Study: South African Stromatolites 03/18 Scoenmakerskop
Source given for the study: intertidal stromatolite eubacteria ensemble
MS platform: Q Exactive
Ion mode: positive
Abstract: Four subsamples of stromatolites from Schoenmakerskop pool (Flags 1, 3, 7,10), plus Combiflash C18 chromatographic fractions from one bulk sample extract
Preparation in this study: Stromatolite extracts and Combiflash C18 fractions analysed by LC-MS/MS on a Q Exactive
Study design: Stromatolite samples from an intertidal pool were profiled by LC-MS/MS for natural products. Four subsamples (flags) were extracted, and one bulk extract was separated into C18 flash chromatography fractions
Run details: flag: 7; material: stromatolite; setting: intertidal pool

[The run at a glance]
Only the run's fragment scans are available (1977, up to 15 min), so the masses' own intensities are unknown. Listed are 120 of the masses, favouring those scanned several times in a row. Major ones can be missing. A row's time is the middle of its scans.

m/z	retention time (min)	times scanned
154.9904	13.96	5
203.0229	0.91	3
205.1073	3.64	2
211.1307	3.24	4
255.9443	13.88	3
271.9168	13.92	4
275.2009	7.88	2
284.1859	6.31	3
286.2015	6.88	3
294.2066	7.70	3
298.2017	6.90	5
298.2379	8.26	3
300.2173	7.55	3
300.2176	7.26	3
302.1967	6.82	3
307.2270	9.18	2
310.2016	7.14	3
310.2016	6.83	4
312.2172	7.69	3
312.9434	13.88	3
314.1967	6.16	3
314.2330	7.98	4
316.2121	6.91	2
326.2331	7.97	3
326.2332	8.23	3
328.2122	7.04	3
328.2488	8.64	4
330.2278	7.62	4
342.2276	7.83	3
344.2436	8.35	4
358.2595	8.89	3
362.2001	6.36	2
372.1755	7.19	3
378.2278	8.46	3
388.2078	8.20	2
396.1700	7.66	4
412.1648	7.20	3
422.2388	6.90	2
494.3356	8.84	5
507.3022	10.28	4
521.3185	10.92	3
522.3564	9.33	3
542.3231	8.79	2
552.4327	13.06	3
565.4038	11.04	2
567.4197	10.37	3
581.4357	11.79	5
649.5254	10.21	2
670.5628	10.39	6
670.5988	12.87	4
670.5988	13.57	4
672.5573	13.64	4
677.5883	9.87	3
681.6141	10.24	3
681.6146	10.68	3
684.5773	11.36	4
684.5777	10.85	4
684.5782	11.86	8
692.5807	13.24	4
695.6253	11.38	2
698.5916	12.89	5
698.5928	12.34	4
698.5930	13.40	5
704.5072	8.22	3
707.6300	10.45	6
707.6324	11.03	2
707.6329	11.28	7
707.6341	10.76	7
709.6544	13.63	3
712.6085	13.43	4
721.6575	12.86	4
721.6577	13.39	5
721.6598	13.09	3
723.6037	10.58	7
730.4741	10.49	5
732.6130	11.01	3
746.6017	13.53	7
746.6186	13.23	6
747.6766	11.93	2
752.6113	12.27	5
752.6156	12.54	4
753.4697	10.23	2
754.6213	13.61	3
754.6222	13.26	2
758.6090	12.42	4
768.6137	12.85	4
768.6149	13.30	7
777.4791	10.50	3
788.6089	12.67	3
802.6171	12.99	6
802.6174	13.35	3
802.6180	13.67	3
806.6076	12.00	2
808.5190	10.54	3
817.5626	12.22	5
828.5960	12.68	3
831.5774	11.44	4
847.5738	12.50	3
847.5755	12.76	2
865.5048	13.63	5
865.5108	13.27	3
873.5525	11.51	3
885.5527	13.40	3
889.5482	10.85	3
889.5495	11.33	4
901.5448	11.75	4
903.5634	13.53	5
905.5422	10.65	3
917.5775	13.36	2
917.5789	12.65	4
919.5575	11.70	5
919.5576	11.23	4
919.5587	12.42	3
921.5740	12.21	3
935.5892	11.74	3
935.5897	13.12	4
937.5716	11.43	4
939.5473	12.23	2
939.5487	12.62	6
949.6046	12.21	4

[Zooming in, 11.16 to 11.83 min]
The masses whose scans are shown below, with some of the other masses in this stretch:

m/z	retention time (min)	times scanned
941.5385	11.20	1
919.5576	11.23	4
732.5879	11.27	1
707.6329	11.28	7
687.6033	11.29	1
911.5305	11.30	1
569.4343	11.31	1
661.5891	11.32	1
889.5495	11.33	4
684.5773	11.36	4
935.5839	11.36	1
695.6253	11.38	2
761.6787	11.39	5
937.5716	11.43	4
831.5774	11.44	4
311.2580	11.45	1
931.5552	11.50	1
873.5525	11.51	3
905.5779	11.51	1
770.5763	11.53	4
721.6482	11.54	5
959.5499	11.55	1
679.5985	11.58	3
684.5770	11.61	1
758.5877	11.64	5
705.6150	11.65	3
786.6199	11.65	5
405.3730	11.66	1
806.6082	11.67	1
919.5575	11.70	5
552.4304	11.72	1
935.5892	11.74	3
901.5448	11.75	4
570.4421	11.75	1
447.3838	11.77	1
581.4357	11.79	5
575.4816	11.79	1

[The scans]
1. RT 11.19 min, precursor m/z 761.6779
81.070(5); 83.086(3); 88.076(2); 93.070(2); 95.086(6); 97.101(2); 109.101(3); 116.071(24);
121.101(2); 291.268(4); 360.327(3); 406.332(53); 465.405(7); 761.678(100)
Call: Small ions: 116.071 C5H10NO2+, 109.101 C8H13+, 95.086 C7H11+, 81.070 C6H9+.

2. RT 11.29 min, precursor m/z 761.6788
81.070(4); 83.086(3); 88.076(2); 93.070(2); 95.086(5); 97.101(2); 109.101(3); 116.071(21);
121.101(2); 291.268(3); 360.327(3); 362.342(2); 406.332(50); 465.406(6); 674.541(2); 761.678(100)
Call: Small ions: 116.071 C5H10NO2+, 109.101 C8H13+, 95.086 C7H11+, 83.086 C6H11+, 81.070 C6H9+.

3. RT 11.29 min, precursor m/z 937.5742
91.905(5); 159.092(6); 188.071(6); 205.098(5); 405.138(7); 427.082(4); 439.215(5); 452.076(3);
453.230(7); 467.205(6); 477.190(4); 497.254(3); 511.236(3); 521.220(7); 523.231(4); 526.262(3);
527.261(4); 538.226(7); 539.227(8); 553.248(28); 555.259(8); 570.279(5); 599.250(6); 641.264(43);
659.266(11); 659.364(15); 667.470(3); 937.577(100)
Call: Small ions: 159.092 C10H11N2+.

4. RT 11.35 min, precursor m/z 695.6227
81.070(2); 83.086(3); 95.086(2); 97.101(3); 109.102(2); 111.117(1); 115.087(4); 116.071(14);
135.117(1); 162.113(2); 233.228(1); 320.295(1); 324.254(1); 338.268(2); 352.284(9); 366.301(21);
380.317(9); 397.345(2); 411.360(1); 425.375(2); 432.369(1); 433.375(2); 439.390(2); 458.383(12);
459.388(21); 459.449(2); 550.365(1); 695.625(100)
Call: Small ions: 162.113 C7H16NO3+, 135.117 C10H15+, 116.071 C5H10NO2+, 115.087 C5H11N2O+, 111.117 C8H15+, 109.102 C8H13+, 97.101 C7H13+, 95.086 C7H11+, 83.086 C6H11+, 81.070 C6H9+.

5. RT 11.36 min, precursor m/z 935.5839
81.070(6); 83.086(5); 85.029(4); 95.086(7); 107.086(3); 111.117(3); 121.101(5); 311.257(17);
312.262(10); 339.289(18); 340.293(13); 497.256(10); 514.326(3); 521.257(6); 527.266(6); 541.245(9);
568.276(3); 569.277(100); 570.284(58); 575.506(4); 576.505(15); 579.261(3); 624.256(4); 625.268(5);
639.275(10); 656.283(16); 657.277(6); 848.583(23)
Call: Small ions: 121.101 C9H13+, 95.086 C7H11+, 83.086 C6H11+, 81.070 C6H9+.

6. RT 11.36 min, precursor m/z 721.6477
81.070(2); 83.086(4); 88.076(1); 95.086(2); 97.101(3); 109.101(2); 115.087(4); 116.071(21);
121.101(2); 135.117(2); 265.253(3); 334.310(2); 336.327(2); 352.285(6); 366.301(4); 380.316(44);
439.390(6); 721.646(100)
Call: Small ions: 121.101 C9H13+, 116.071 C5H10NO2+, 115.087 C5H11N2O+, 97.101 C7H13+, 95.086 C7H11+, 83.086 C6H11+, 81.070 C6H9+. Ranked ion formulas (unconfirmed): C44H85N2O5+ 0.17.

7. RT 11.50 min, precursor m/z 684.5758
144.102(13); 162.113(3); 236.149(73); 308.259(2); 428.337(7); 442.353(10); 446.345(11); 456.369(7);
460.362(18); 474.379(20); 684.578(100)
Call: DGTS or DGTA betaine lipid; DGTS 30:0; C40H77NO7; [M+H]+.
Peaks: 144.102 C7H14NO2+ | 162.113 C7H16NO3+ | 236.149 C10H22NO5+ | 428.337 C24H46NO5+ | 442.353 C25H48NO5+ | 456.369 C26H50NO5+ | 474.379 C26H52NO6+ | 684.578 C40H78NO7+ (precursor)

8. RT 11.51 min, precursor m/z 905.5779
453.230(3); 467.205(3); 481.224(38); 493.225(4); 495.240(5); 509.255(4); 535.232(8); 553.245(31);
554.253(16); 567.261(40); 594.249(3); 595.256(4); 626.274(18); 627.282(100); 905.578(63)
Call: Likely formula C55H76N4O7 ([M+H]+, ion C55H77N4O7+). Confidence 0.86.
Ranked candidates for C55H76N4O7 [M+H]+: CCC1C2=NC(=CC3=NC(=C(C)C3=C(C)O)C=C3NC(=C4C5=NC(=C2)C(C)=C5C(=O)C4(O)C(=O)OC)C(CCC(=O)OCC=C(C)CCCC(C)CCCC(C)CCCC(C)C)C3C)C1C (in silico), p=0.11 | other, p=0.89
Peaks: 495.240 C30H31N4O3+ | 553.245 C32H33N4O5+ | 567.261 C33H35N4O5+ | 626.274 C35H38N4O7+• | 627.282 C35H39N4O7+ | 905.578 C55H77N4O7+ (precursor)

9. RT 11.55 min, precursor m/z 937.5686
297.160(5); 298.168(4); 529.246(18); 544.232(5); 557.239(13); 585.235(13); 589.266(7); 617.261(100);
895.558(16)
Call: Tentative composition C55H77N4O9+. This ion alone may not settle the call. Confidence 0.81.
Peaks: 297.160 C18H21N2O2+ | 557.239 C31H33N4O6+ | 585.235 C32H33N4O7+ | 589.266 C32H37N4O7+ | 617.261 C33H37N4O8+ | 895.558 C53H75N4O8+ (loss of C2H2O)

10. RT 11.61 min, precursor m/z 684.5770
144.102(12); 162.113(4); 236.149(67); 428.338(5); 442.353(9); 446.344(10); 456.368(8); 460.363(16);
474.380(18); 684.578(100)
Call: Lipid: DGTS 30:0 (C40H77NO7, [M+H]+). Only the total of carbons and double bonds is known.
Peaks: 144.102 C7H14NO2+ | 162.113 C7H16NO3+ | 236.149 C10H22NO5+ | 428.338 C24H46NO5+ | 442.353 C25H48NO5+ | 456.368 C26H50NO5+ | 460.363 C25H50NO6+ | 474.380 C26H52NO6+ | 684.578 C40H78NO7+ (precursor)

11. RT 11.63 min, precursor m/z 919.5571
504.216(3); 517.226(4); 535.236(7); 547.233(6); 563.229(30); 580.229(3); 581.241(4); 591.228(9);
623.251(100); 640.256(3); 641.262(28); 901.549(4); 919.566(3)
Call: Likely formula C55H74N4O8 ([M+H]+, ion C55H75N4O8+). Confidence 0.91. Likely class: Tetrapyrroles and derivatives.
Peaks: 535.236 C32H31N4O4+ | 563.229 C33H31N4O5+ | 623.251 C35H35N4O7+ | 641.262 C35H37N4O8+ | 901.549 C55H73N4O7+ (loss of H2O) | 919.566 C55H75N4O8+ (precursor)

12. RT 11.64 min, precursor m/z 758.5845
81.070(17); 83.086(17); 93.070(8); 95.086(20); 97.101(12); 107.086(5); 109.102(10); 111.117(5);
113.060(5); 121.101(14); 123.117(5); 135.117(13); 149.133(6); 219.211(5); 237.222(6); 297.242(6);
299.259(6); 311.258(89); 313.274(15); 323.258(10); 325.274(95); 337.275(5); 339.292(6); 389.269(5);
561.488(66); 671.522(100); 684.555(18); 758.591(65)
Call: Small ions: 149.133 C11H17+, 135.117 C10H15+, 121.101 C9H13+, 109.102 C8H13+, 107.086 C8H11+, 97.101 C7H13+, 95.086 C7H11+, 93.070 C7H9+, 83.086 C6H11+, 81.070 C6H9+. Ranked ion formulas (unconfirmed): C46H81NO5P+ 0.22.

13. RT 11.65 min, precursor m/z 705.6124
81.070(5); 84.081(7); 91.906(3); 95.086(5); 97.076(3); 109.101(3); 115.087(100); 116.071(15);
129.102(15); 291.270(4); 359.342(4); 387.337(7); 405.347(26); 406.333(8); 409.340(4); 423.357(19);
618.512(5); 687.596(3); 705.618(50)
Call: Likely formula C43H80N2O5 ([M+H]+, ion C43H81N2O5+). Confidence 0.95.
Ranked candidates for C43H80N2O5 [M+H]+: CCCCCCCCC=CCCCCCCCC(=O)OC(CCCCCCCC=CCCCCCCCC)CC(=O)NC(CCCN)C(=O)O (in silico), p=0.19 | CCCCCCCCC=CCCCCCCCC(=O)OC(C=CCCCCCCCC)CCCCCCCCC(=O)NC(CCCN)C(=O)O, p=0.06 | other, p=0.75
Peaks: 81.070 C6H9+ | 84.081 C5H10N+ | 95.086 C7H11+ | 115.087 C5H11N2O+ | 116.071 C5H10NO2+ | 129.102 C6H13N2O+ | 387.337 C25H43N2O+ | 405.347 C25H45N2O2+ | 406.333 C25H44NO3+ | 423.357 C25H47N2O3+ | 618.512 C38H68NO5+ (loss of C5H13N) | 705.618 C43H81N2O5+ (precursor)

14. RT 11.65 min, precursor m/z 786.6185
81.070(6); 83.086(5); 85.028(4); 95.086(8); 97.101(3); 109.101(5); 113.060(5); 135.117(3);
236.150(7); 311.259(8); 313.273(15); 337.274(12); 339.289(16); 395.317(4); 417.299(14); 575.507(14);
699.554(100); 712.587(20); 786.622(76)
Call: Small ions: 113.060 C6H9O2+, 95.086 C7H11+, 81.070 C6H9+.

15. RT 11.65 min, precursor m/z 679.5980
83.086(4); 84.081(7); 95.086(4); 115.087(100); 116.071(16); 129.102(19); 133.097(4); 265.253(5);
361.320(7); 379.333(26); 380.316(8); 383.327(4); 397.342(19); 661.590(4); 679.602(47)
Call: Likely formula C41H78N2O5 ([M+H]+, ion C41H79N2O5+). Confidence 0.97. Likely class: Carboxylic acids and derivatives.
Ranked candidates for C41H78N2O5 [M+H]+: CCCCCCCCC=CCCCCCCCC(=O)OC(CCCCCCCCCCCCCCC)CC(=O)NC(CCCN)C(=O)O (in silico), p=0.10 | CCCCCCCCC=CCCCCCCCC(=O)OC(CCCCCCCCC)CCCCCCCC(=O)NC(CCCN)C(=O)O, p=0.10 | other, p=0.80
Peaks: 84.081 C5H10N+ | 95.086 C7H11+ | 115.087 C5H11N2O+ | 116.071 C5H10NO2+ | 129.102 C6H13N2O+ | 265.253 C18H33O+ | 379.333 C23H43N2O2+ | 380.316 C23H42NO3+ | 397.342 C23H45N2O3+ | 661.590 C41H77N2O4+ (loss of H2O) | 679.602 C41H79N2O5+ (precursor)

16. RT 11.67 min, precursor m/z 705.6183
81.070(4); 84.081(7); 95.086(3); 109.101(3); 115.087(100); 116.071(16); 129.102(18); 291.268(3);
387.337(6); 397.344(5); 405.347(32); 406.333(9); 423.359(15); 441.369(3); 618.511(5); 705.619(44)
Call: Likely formula C43H80N2O5 ([M+H]+, ion C43H81N2O5+). Confidence 0.96.
Ranked candidates for C43H80N2O5 [M+H]+: CCCCCCCCC=CCCCCCCCC(=O)OC(CCCCCCCC=CCCCCCCCC)CC(=O)NC(CCCN)C(=O)O (in silico), p=0.19 | CCCCCCCCC=CCCCCCCCC(=O)OC(C=CCCCCCCCC)CCCCCCCCC(=O)NC(CCCN)C(=O)O, p=0.06 | other, p=0.75
Peaks: 84.081 C5H10N+ | 115.087 C5H11N2O+ | 116.071 C5H10NO2+ | 129.102 C6H13N2O+ | 387.337 C25H43N2O+ | 397.344 C23H45N2O3+ | 405.347 C25H45N2O2+ | 406.333 C25H44NO3+ | 423.359 C25H47N2O3+ | 618.511 C38H68NO5+ (loss of C5H13N) | 705.619 C43H81N2O5+ (precursor)

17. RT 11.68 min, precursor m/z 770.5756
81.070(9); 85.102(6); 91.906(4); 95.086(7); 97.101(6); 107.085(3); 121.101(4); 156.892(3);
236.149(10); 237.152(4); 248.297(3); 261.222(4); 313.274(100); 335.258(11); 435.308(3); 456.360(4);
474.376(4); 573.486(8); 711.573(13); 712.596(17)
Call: MGDG 16:0_18:3, C43H76O10, [M+NH4]+; monogalactosyldiacylglycerol by its class-specific fragments. Chain lengths come from the fragments; sn-positions and double-bond positions are open.
Peaks: 81.070 C6H9+ | 85.102 C6H13+ | 95.086 C7H11+ | 97.101 C7H13+ | 121.101 C9H13+ | 236.149 C10H22NO5+ | 313.274 C19H37O3+ | 335.258 C21H35O3+ | 573.486 C37H65O4+ (loss of C6H15NO6)

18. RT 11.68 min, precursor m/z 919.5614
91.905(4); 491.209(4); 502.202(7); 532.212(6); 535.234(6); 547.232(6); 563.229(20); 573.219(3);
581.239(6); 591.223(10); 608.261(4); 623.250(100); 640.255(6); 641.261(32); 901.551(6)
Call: Likely formula C55H74N4O8 ([M+H]+, ion C55H75N4O8+). Confidence 0.91. Likely class: Tetrapyrroles and derivatives.
Peaks: 502.202 C33H28NO4+ | 532.212 C34H30NO5+ | 563.229 C33H31N4O5+ | 581.239 C33H33N4O6+ | 591.223 C34H31N4O6+ | 623.250 C35H35N4O7+ | 641.261 C35H37N4O8+ | 901.551 C55H73N4O7+ (loss of H2O)

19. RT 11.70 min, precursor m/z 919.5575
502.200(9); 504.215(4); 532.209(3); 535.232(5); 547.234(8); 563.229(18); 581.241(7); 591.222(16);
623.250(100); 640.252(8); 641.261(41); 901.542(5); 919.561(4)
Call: Likely formula C55H74N4O8 ([M+H]+, ion C55H75N4O8+). Confidence 0.92.
Peaks: 535.232 C31H35O8+ | 563.229 C33H31N4O5+ | 581.241 C33H33N4O6+ | 591.222 C34H31N4O6+ | 623.250 C35H35N4O7+ | 641.261 C35H37N4O8+ | 919.561 C55H75N4O8+ (precursor)

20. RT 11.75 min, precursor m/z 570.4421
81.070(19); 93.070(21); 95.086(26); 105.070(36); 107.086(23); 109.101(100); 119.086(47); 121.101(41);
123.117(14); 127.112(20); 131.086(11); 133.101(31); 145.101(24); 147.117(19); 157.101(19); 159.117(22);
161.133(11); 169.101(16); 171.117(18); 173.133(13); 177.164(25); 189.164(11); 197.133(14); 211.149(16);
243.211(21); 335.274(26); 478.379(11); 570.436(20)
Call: Small ions: 173.133 C13H17+, 171.117 C13H15+, 169.101 C13H13+, 161.133 C12H17+, 159.117 C12H15+, 157.101 C12H13+, 147.117 C11H15+, 145.101 C11H13+, 133.101 C10H13+, 131.086 C10H11+, 127.112 C8H15O+, 123.117 C9H15+, 121.101 C9H13+, 119.086 C9H11+, 109.101 C8H13+, 107.086 C8H11+, 105.070 C8H9+, 95.086 C7H11+, 93.070 C7H9+, 81.070 C6H9+. Ranked ion formulas (unconfirmed): C38H56N3O+ 0.47.

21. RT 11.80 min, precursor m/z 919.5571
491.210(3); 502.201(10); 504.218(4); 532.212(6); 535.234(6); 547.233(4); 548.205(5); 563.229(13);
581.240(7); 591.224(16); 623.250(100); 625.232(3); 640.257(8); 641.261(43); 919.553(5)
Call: Likely formula C55H74N4O8 ([M+H]+, ion C55H75N4O8+). Confidence 0.92.
Peaks: 502.201 C33H28NO4+ | 504.218 C33H30NO4+ | 532.212 C34H30NO5+ | 548.205 C29H30N3O8+ | 563.229 C33H31N4O5+ | 581.240 C33H33N4O6+ | 591.224 C34H31N4O6+ | 623.250 C35H35N4O7+ | 641.261 C35H37N4O8+ | 919.553 C55H75N4O8+ (precursor)

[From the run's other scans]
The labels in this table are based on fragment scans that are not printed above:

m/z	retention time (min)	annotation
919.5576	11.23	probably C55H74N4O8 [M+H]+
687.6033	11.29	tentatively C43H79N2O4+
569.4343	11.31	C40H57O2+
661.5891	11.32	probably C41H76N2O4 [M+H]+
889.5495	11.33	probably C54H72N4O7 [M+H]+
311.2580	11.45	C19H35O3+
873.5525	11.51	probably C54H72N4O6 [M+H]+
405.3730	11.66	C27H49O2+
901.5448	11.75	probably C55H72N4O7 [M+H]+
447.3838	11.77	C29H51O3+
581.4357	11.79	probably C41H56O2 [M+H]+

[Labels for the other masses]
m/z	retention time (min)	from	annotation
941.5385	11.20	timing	probably [M+Na]+ of the molecule that gives 919.5576 (C55H74N4O8)
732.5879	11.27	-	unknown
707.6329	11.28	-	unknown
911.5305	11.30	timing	probably [M+Na]+ of the molecule that gives 889.5495 (C54H72N4O7)
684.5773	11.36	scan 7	DGTS 30:0, C40H77NO7 [M+H]+
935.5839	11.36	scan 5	unknown
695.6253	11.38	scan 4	unknown
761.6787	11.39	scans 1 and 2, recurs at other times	unknown (perhaps background, or a peak's tail)
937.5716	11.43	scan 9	tentatively C55H77N4O9+
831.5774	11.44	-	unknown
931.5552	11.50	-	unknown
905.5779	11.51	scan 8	probably C55H76N4O7 [M+H]+
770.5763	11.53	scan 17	MGDG 16:0_18:3, C43H76O10 [M+NH4]+
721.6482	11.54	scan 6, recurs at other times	unknown (perhaps background, or a peak's tail)
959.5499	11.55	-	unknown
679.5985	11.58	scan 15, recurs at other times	probably C41H78N2O5 [M+H]+ (perhaps background, or a peak's tail)
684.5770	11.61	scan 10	DGTS 30:0, C40H77NO7 [M+H]+
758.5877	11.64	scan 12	unknown
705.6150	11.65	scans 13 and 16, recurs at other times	probably C43H80N2O5 [M+H]+ (perhaps background, or a peak's tail)
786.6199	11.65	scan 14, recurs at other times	unknown (perhaps background, or a peak's tail)
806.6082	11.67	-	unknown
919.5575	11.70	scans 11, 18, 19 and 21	probably C55H74N4O8 [M+H]+
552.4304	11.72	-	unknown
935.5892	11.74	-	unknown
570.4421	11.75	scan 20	unknown
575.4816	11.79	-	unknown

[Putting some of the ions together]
- At 11.23 min, 2 masses probably come from one molecule, C55H74N4O8: 919.5576 [M+H]+ and 941.5385 [M+Na]+.
- At 11.33 min, 2 masses probably come from one molecule, C54H72N4O7: 889.5495 [M+H]+ and 911.5305 [M+Na]+.